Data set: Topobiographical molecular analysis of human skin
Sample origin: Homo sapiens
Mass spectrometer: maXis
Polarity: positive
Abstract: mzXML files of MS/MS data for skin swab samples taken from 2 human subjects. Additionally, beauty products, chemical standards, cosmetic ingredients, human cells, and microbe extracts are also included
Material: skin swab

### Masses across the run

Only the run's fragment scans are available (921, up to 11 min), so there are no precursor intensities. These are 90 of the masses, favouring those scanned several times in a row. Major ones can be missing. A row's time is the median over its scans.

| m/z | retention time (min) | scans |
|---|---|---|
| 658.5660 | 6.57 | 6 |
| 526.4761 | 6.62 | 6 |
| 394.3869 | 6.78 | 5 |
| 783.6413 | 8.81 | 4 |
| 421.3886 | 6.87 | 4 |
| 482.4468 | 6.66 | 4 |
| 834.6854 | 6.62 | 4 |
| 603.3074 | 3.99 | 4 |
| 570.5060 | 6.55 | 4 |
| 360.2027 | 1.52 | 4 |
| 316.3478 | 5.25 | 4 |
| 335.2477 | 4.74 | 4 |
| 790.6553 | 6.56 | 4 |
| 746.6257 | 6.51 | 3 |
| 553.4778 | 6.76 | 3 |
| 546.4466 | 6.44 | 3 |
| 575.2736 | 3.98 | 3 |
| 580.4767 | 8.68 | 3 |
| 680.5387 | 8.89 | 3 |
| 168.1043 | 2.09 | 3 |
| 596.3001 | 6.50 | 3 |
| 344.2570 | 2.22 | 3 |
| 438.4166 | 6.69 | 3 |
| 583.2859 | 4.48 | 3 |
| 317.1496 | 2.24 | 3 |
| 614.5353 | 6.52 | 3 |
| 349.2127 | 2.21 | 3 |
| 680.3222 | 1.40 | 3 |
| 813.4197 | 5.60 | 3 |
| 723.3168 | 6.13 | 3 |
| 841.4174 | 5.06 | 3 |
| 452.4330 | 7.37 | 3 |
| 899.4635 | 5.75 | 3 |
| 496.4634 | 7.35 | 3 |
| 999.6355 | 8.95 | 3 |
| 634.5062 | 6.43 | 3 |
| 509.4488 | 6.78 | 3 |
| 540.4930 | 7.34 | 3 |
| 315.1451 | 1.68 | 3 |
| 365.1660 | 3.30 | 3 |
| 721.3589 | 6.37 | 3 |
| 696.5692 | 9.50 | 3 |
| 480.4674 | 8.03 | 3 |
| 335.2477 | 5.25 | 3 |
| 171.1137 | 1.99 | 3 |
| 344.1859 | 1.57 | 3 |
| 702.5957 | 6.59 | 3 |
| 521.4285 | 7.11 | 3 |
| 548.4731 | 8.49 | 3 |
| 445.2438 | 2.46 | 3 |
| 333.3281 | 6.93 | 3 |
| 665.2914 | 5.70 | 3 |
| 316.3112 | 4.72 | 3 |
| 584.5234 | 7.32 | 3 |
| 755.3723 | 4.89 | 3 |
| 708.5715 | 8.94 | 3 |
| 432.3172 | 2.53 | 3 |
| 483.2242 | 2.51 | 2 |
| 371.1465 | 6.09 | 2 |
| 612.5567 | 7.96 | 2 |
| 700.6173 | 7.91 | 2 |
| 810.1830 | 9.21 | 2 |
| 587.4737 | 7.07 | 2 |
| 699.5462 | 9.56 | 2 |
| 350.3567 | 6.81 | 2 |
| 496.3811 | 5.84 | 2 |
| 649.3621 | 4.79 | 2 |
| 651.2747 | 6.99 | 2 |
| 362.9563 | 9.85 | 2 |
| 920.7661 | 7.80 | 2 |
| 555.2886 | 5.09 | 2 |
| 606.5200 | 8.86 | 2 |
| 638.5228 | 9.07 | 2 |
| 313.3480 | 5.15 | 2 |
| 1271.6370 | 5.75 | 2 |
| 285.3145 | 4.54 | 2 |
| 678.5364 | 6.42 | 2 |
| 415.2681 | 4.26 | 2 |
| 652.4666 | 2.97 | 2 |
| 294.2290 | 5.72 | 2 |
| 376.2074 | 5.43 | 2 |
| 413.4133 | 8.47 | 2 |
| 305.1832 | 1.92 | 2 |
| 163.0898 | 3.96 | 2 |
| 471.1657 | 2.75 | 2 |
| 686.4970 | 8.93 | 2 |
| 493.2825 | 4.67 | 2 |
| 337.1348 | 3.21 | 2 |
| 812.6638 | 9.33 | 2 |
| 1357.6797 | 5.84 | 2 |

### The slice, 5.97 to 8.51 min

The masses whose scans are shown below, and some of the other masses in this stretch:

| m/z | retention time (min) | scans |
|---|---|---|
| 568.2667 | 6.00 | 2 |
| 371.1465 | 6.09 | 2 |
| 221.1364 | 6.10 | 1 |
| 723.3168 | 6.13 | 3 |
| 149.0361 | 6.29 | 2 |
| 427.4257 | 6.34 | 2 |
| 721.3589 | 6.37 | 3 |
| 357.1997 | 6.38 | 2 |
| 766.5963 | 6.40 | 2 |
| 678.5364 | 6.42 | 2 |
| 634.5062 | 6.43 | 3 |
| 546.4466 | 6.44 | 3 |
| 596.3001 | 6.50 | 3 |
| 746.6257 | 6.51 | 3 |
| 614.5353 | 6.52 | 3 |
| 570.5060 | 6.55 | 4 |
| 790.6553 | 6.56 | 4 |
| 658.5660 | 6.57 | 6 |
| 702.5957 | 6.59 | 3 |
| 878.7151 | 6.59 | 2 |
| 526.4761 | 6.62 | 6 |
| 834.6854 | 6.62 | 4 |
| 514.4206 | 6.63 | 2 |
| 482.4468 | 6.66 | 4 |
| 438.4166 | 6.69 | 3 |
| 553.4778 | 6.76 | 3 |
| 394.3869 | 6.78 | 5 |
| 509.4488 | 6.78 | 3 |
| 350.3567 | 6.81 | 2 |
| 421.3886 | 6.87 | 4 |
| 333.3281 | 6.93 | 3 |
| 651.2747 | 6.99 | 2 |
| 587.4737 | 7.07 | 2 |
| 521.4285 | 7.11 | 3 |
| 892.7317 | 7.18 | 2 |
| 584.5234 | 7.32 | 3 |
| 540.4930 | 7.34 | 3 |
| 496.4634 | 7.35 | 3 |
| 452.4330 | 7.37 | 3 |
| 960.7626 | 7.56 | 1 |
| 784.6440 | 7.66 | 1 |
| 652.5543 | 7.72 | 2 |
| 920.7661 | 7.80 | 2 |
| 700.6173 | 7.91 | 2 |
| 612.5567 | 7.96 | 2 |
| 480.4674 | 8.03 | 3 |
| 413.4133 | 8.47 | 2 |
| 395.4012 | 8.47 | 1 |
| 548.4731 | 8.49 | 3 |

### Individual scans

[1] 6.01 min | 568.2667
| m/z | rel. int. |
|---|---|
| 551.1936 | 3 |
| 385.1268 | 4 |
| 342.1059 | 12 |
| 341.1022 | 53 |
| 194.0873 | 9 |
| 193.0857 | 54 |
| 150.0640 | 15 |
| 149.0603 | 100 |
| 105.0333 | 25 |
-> Tentative composition C28H42NO11+. Estimated probability 0.56.
Annotated peaks: 105.0333: C7H5O+ | 149.0603: C9H9O2+ | 193.0857: C11H13O3+ | 341.1022: C12H21O11+

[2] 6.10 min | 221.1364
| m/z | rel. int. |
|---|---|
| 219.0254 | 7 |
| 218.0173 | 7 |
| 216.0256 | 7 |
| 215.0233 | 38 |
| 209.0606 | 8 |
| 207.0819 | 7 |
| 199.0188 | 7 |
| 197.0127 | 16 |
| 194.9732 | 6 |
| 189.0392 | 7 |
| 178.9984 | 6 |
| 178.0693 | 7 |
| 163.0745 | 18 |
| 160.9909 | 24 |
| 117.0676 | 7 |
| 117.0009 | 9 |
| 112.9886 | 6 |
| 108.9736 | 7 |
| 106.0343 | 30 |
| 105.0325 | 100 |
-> Tentative composition C10H21O5+. Possibly formed in the source. Some main peaks are unassigned, so the spectrum may be mixed.

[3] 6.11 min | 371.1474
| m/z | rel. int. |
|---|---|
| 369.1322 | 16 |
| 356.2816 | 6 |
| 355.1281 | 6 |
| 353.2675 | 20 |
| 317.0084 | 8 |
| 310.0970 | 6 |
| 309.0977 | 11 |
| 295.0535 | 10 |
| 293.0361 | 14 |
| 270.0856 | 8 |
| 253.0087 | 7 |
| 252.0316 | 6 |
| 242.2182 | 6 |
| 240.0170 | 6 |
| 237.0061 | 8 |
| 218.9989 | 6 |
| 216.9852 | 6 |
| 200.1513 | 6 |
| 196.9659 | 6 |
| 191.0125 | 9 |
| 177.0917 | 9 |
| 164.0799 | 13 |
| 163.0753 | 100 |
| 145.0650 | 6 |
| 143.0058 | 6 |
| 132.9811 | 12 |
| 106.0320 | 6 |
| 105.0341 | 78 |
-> Tentative composition C21H23O6+. Estimated probability 0.80.
Annotated peaks: 105.0341: C7H5O+ | 145.0650: C10H9O+ | 163.0753: C10H11O2+ | 177.0917: C11H13O2+ (C10H10O4 lost)

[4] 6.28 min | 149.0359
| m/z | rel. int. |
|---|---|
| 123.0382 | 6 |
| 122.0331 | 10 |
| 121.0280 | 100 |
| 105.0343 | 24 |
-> The ion is C7H5N2O2+. A better scan would help confirm this.

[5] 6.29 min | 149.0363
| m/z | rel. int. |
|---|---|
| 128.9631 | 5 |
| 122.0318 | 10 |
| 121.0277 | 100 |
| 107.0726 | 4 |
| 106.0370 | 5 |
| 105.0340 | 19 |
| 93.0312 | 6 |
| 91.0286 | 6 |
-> The ion is C7H5N2O2+.

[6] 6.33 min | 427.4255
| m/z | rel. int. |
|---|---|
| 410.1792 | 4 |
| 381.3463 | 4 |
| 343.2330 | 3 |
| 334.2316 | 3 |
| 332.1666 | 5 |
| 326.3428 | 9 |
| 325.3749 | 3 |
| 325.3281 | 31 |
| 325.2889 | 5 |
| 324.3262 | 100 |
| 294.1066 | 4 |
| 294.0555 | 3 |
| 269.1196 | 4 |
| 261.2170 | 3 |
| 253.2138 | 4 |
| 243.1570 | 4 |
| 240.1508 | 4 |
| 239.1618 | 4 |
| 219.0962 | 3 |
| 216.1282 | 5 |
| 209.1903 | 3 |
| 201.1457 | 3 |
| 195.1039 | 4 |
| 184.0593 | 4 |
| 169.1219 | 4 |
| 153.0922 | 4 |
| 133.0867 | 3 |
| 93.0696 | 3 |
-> Tentative composition C26H55N2O2+. Estimated probability 0.66.
Annotated peaks: 169.1219: C10H17O2+ | 324.3262: C21H42NO+ (C5H13NO lost) | 326.3428: C21H44NO+ (C5H11NO lost)

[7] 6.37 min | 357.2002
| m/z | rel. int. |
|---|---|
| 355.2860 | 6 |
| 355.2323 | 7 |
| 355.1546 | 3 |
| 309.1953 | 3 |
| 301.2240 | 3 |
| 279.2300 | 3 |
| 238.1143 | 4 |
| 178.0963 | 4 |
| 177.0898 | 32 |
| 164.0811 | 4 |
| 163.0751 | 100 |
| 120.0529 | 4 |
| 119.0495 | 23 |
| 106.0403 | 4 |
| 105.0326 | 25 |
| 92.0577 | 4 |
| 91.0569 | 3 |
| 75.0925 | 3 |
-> Ion C22H29O4+, likely [M+H]+ of C22H28O4; structure open. Estimated probability 0.75.
Annotated peaks: 105.0326: C7H5O+ | 119.0495: C8H7O+ | 163.0751: C10H11O2+ (C12H18O2 lost) | 177.0898: C11H13O2+ (C11H16O2 lost)

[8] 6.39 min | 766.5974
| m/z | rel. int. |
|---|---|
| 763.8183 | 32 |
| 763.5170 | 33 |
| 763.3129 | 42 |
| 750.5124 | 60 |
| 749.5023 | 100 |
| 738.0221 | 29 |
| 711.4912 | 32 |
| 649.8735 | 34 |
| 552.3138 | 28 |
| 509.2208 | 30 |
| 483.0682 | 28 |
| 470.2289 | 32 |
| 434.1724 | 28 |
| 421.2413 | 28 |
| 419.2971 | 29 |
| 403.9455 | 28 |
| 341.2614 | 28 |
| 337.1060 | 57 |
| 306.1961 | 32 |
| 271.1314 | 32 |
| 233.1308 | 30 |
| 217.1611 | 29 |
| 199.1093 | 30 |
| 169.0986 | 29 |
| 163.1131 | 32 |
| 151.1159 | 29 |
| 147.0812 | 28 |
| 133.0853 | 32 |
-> Tentative composition C48H80NO6+.

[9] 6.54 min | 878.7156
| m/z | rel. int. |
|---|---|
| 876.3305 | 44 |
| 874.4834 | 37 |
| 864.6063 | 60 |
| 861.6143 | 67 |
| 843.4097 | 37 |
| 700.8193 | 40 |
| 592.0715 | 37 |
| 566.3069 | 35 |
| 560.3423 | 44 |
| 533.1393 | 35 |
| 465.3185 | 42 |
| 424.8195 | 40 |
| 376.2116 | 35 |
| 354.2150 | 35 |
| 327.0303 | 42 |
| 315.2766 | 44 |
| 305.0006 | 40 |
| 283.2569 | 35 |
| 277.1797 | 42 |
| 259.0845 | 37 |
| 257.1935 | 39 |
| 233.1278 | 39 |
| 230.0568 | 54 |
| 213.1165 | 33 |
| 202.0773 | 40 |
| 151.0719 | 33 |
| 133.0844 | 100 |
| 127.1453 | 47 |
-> Tentative composition C56H96NO6+. A better scan would help confirm this.

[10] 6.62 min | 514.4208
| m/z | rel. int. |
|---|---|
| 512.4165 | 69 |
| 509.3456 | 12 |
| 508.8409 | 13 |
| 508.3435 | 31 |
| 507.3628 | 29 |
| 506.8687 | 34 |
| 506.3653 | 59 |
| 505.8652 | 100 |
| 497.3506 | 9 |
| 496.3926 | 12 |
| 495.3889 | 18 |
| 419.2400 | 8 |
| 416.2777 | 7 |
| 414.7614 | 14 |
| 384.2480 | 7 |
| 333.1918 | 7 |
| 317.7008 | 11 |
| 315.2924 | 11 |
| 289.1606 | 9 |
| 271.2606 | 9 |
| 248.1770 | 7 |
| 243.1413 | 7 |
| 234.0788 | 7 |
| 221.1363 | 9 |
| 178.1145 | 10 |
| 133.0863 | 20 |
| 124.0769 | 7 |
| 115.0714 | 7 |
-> Tentative composition C26H58NO8+. What was isolated is the M+2 isotope of that ion.

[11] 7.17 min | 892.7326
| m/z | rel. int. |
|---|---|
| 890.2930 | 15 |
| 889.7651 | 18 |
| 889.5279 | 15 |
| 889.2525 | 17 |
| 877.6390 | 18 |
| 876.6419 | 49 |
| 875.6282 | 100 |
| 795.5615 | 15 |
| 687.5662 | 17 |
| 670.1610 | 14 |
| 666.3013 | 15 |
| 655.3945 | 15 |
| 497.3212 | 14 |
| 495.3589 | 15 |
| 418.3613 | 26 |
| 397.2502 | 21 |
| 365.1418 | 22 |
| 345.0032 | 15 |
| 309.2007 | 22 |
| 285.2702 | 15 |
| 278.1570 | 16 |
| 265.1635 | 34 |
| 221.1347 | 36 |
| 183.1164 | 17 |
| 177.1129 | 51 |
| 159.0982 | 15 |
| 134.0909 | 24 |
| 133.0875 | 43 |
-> Tentative composition C57H98NO6+. A better scan would help confirm this.

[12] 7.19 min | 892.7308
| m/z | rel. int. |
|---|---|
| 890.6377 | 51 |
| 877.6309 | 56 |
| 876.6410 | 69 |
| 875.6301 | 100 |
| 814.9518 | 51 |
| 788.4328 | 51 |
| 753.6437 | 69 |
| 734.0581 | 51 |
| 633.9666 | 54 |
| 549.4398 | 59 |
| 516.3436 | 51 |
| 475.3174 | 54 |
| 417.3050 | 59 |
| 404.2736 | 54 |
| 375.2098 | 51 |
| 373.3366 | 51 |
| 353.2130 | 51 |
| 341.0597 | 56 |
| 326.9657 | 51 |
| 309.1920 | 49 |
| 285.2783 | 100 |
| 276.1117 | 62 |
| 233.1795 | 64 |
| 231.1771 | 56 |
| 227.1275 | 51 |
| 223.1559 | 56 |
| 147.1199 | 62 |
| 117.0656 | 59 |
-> Tentative composition C57H98NO6+. A better scan would help confirm this.

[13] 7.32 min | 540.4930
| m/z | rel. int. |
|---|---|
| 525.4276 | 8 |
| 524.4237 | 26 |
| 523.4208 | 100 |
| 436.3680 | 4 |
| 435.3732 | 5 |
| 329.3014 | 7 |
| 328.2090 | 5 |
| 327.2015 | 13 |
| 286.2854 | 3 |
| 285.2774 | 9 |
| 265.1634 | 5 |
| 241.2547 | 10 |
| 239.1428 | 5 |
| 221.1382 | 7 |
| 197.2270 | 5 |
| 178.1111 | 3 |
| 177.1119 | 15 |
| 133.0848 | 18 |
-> Tentative composition C33H66NO4+. Some main peaks are unassigned, so the spectrum may be mixed.

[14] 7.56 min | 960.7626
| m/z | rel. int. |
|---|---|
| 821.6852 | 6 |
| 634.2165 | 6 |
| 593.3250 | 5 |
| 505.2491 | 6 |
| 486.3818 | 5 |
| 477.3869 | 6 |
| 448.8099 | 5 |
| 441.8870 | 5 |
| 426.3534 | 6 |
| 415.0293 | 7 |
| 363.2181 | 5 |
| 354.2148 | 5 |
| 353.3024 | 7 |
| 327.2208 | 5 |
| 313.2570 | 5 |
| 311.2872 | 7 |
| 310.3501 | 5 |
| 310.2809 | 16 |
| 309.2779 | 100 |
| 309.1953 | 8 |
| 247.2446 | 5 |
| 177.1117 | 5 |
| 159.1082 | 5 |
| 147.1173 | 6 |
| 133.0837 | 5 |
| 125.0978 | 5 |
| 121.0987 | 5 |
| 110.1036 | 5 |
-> Tentative composition C54H107NO10P+.
Annotated peaks: 121.0987: C9H13+ | 147.1173: C11H15+ | 309.2779: C20H37O2+ | 353.3024: C22H41O3+ | 426.3534: C25H48NO4+

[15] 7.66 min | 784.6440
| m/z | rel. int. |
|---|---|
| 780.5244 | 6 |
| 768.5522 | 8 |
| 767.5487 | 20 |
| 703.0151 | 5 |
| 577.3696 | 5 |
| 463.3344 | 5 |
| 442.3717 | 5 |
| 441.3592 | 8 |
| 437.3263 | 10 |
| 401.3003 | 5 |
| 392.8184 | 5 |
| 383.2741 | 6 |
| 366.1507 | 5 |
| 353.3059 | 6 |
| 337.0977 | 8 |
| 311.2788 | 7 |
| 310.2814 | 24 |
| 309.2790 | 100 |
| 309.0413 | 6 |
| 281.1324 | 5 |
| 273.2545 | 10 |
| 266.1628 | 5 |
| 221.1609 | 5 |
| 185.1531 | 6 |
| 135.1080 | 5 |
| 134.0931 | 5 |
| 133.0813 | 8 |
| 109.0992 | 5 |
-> Tentative composition C49H86NO6+.
Annotated peaks: 109.0992: C8H13+ | 185.1531: C11H21O2+ | 273.2545: C20H33+ | 281.1324: C22H17+ | 309.2790: C20H37O2+ | 401.3003: C26H41O3+ | 437.3263: C26H45O5+ | 463.3344: C28H47O5+

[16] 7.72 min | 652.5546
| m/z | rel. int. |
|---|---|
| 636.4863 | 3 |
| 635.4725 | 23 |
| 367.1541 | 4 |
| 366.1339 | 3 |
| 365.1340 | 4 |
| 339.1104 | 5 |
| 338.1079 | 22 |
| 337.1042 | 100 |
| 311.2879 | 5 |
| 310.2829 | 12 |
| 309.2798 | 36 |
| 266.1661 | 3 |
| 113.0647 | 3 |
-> Tentative composition C39H74NO6+. A better scan would help confirm this.

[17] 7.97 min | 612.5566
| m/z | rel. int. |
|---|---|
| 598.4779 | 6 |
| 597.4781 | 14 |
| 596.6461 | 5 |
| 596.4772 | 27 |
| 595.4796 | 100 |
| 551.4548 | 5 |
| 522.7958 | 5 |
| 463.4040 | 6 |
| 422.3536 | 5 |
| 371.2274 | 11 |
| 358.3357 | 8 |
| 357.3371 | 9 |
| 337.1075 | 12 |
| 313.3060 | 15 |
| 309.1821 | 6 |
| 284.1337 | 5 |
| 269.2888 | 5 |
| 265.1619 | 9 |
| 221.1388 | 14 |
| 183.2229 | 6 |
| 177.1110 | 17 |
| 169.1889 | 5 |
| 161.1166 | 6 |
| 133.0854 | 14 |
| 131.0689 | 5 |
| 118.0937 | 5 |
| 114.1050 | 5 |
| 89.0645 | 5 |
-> Tentative composition C37H74NO5+.

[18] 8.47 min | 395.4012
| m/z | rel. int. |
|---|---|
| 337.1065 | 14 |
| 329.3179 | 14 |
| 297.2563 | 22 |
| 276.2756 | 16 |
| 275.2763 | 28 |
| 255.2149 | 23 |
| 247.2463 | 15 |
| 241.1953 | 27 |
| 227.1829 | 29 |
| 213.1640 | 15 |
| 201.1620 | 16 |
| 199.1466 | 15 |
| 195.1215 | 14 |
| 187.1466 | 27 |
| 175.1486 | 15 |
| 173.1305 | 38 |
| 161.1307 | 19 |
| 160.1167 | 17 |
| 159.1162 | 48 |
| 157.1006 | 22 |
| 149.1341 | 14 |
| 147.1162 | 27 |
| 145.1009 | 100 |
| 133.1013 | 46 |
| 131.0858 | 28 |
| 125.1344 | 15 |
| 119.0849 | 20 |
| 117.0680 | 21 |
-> Tentative composition C25H51N2O+. Estimated probability 0.51.
Annotated peaks: 117.0680: C9H9+ | 119.0849: C9H11+ | 131.0858: C10H11+ | 133.1013: C10H13+ | 145.1009: C11H13+ | 147.1162: C11H15+ | 159.1162: C12H15+ | 161.1307: C12H17+ | 173.1305: C13H17+ | 175.1486: C13H19+ | 187.1466: C14H19+ | 201.1620: C15H21+

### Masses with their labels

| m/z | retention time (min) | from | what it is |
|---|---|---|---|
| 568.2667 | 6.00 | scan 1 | tentatively C28H42NO11+ |
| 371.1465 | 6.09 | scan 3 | tentatively C21H23O6+ |
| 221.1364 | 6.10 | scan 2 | tentatively C10H21O5+ (the spectrum may be mixed) |
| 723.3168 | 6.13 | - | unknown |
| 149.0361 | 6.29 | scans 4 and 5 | probably C7H5N2O2+ |
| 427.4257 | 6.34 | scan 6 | tentatively C26H55N2O2+ |
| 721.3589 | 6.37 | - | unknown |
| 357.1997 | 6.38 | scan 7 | probably C22H28O4 [M+H]+ |
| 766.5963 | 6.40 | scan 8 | tentatively C48H80NO6+, in a PEG-type series, so probably a contaminant |
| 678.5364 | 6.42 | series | probably an ethoxylated polymer, in a series with steps of C2H4O |
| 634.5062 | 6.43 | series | probably an ethoxylated polymer, in a series with steps of C2H4O |
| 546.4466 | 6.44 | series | probably an ethoxylated polymer, in a series with steps of C2H4O |
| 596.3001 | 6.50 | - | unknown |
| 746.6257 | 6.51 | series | probably an ethoxylated polymer, in a series with steps of C2H4O |
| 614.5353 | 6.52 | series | probably an ethoxylated polymer, in a series with steps of C2H4O |
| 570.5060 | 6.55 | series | probably an ethoxylated polymer, in a series with steps of C2H4O |
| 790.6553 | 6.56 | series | probably an ethoxylated polymer, in a series with steps of C2H4O |
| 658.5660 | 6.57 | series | probably an ethoxylated polymer, in a series with steps of C2H4O |
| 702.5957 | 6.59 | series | probably an ethoxylated polymer, in a series with steps of C2H4O |
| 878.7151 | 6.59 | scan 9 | tentatively C56H96NO6+ |
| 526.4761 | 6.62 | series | probably an ethoxylated polymer, in a series with steps of C2H4O |
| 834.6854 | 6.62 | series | probably an ethoxylated polymer, in a series with steps of C2H4O |
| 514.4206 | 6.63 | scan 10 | perhaps an isotope peak of C26H58NO8+ |
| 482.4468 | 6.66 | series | probably an ethoxylated polymer, in a series with steps of C2H4O |
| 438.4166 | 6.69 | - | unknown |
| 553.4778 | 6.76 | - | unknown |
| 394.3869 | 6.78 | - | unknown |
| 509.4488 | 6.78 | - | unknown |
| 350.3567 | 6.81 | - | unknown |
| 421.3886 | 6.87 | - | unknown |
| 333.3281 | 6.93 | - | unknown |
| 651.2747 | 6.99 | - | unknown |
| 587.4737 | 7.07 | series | probably an ethoxylated polymer, in a series with steps of C2H4O |
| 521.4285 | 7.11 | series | probably an ethoxylated polymer, in a series with steps of C2H4O |
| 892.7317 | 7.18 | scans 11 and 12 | tentatively C57H98NO6+ |
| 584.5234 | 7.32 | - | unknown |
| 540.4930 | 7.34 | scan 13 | tentatively C33H66NO4+ (the spectrum may be mixed) |
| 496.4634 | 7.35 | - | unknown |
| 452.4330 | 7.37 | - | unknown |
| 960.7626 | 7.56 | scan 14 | tentatively C54H107NO10P+, in a PEG-type series, so probably a contaminant |
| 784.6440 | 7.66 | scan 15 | tentatively C49H86NO6+, in a PEG-type series, so probably a contaminant |
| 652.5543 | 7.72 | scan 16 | tentatively C39H74NO6+, in a PEG-type series, so probably a contaminant |
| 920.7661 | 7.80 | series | probably an ethoxylated polymer, in a series with steps of C2H4O |
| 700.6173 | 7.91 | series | probably an ethoxylated polymer, in a series with steps of C2H4O |
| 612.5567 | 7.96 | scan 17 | tentatively C37H74NO5+, in a PEG-type series, so probably a contaminant |
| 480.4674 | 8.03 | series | probably an ethoxylated polymer, in a series with steps of C2H4O |
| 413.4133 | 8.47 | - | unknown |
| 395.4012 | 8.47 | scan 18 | tentatively C25H51N2O+ |
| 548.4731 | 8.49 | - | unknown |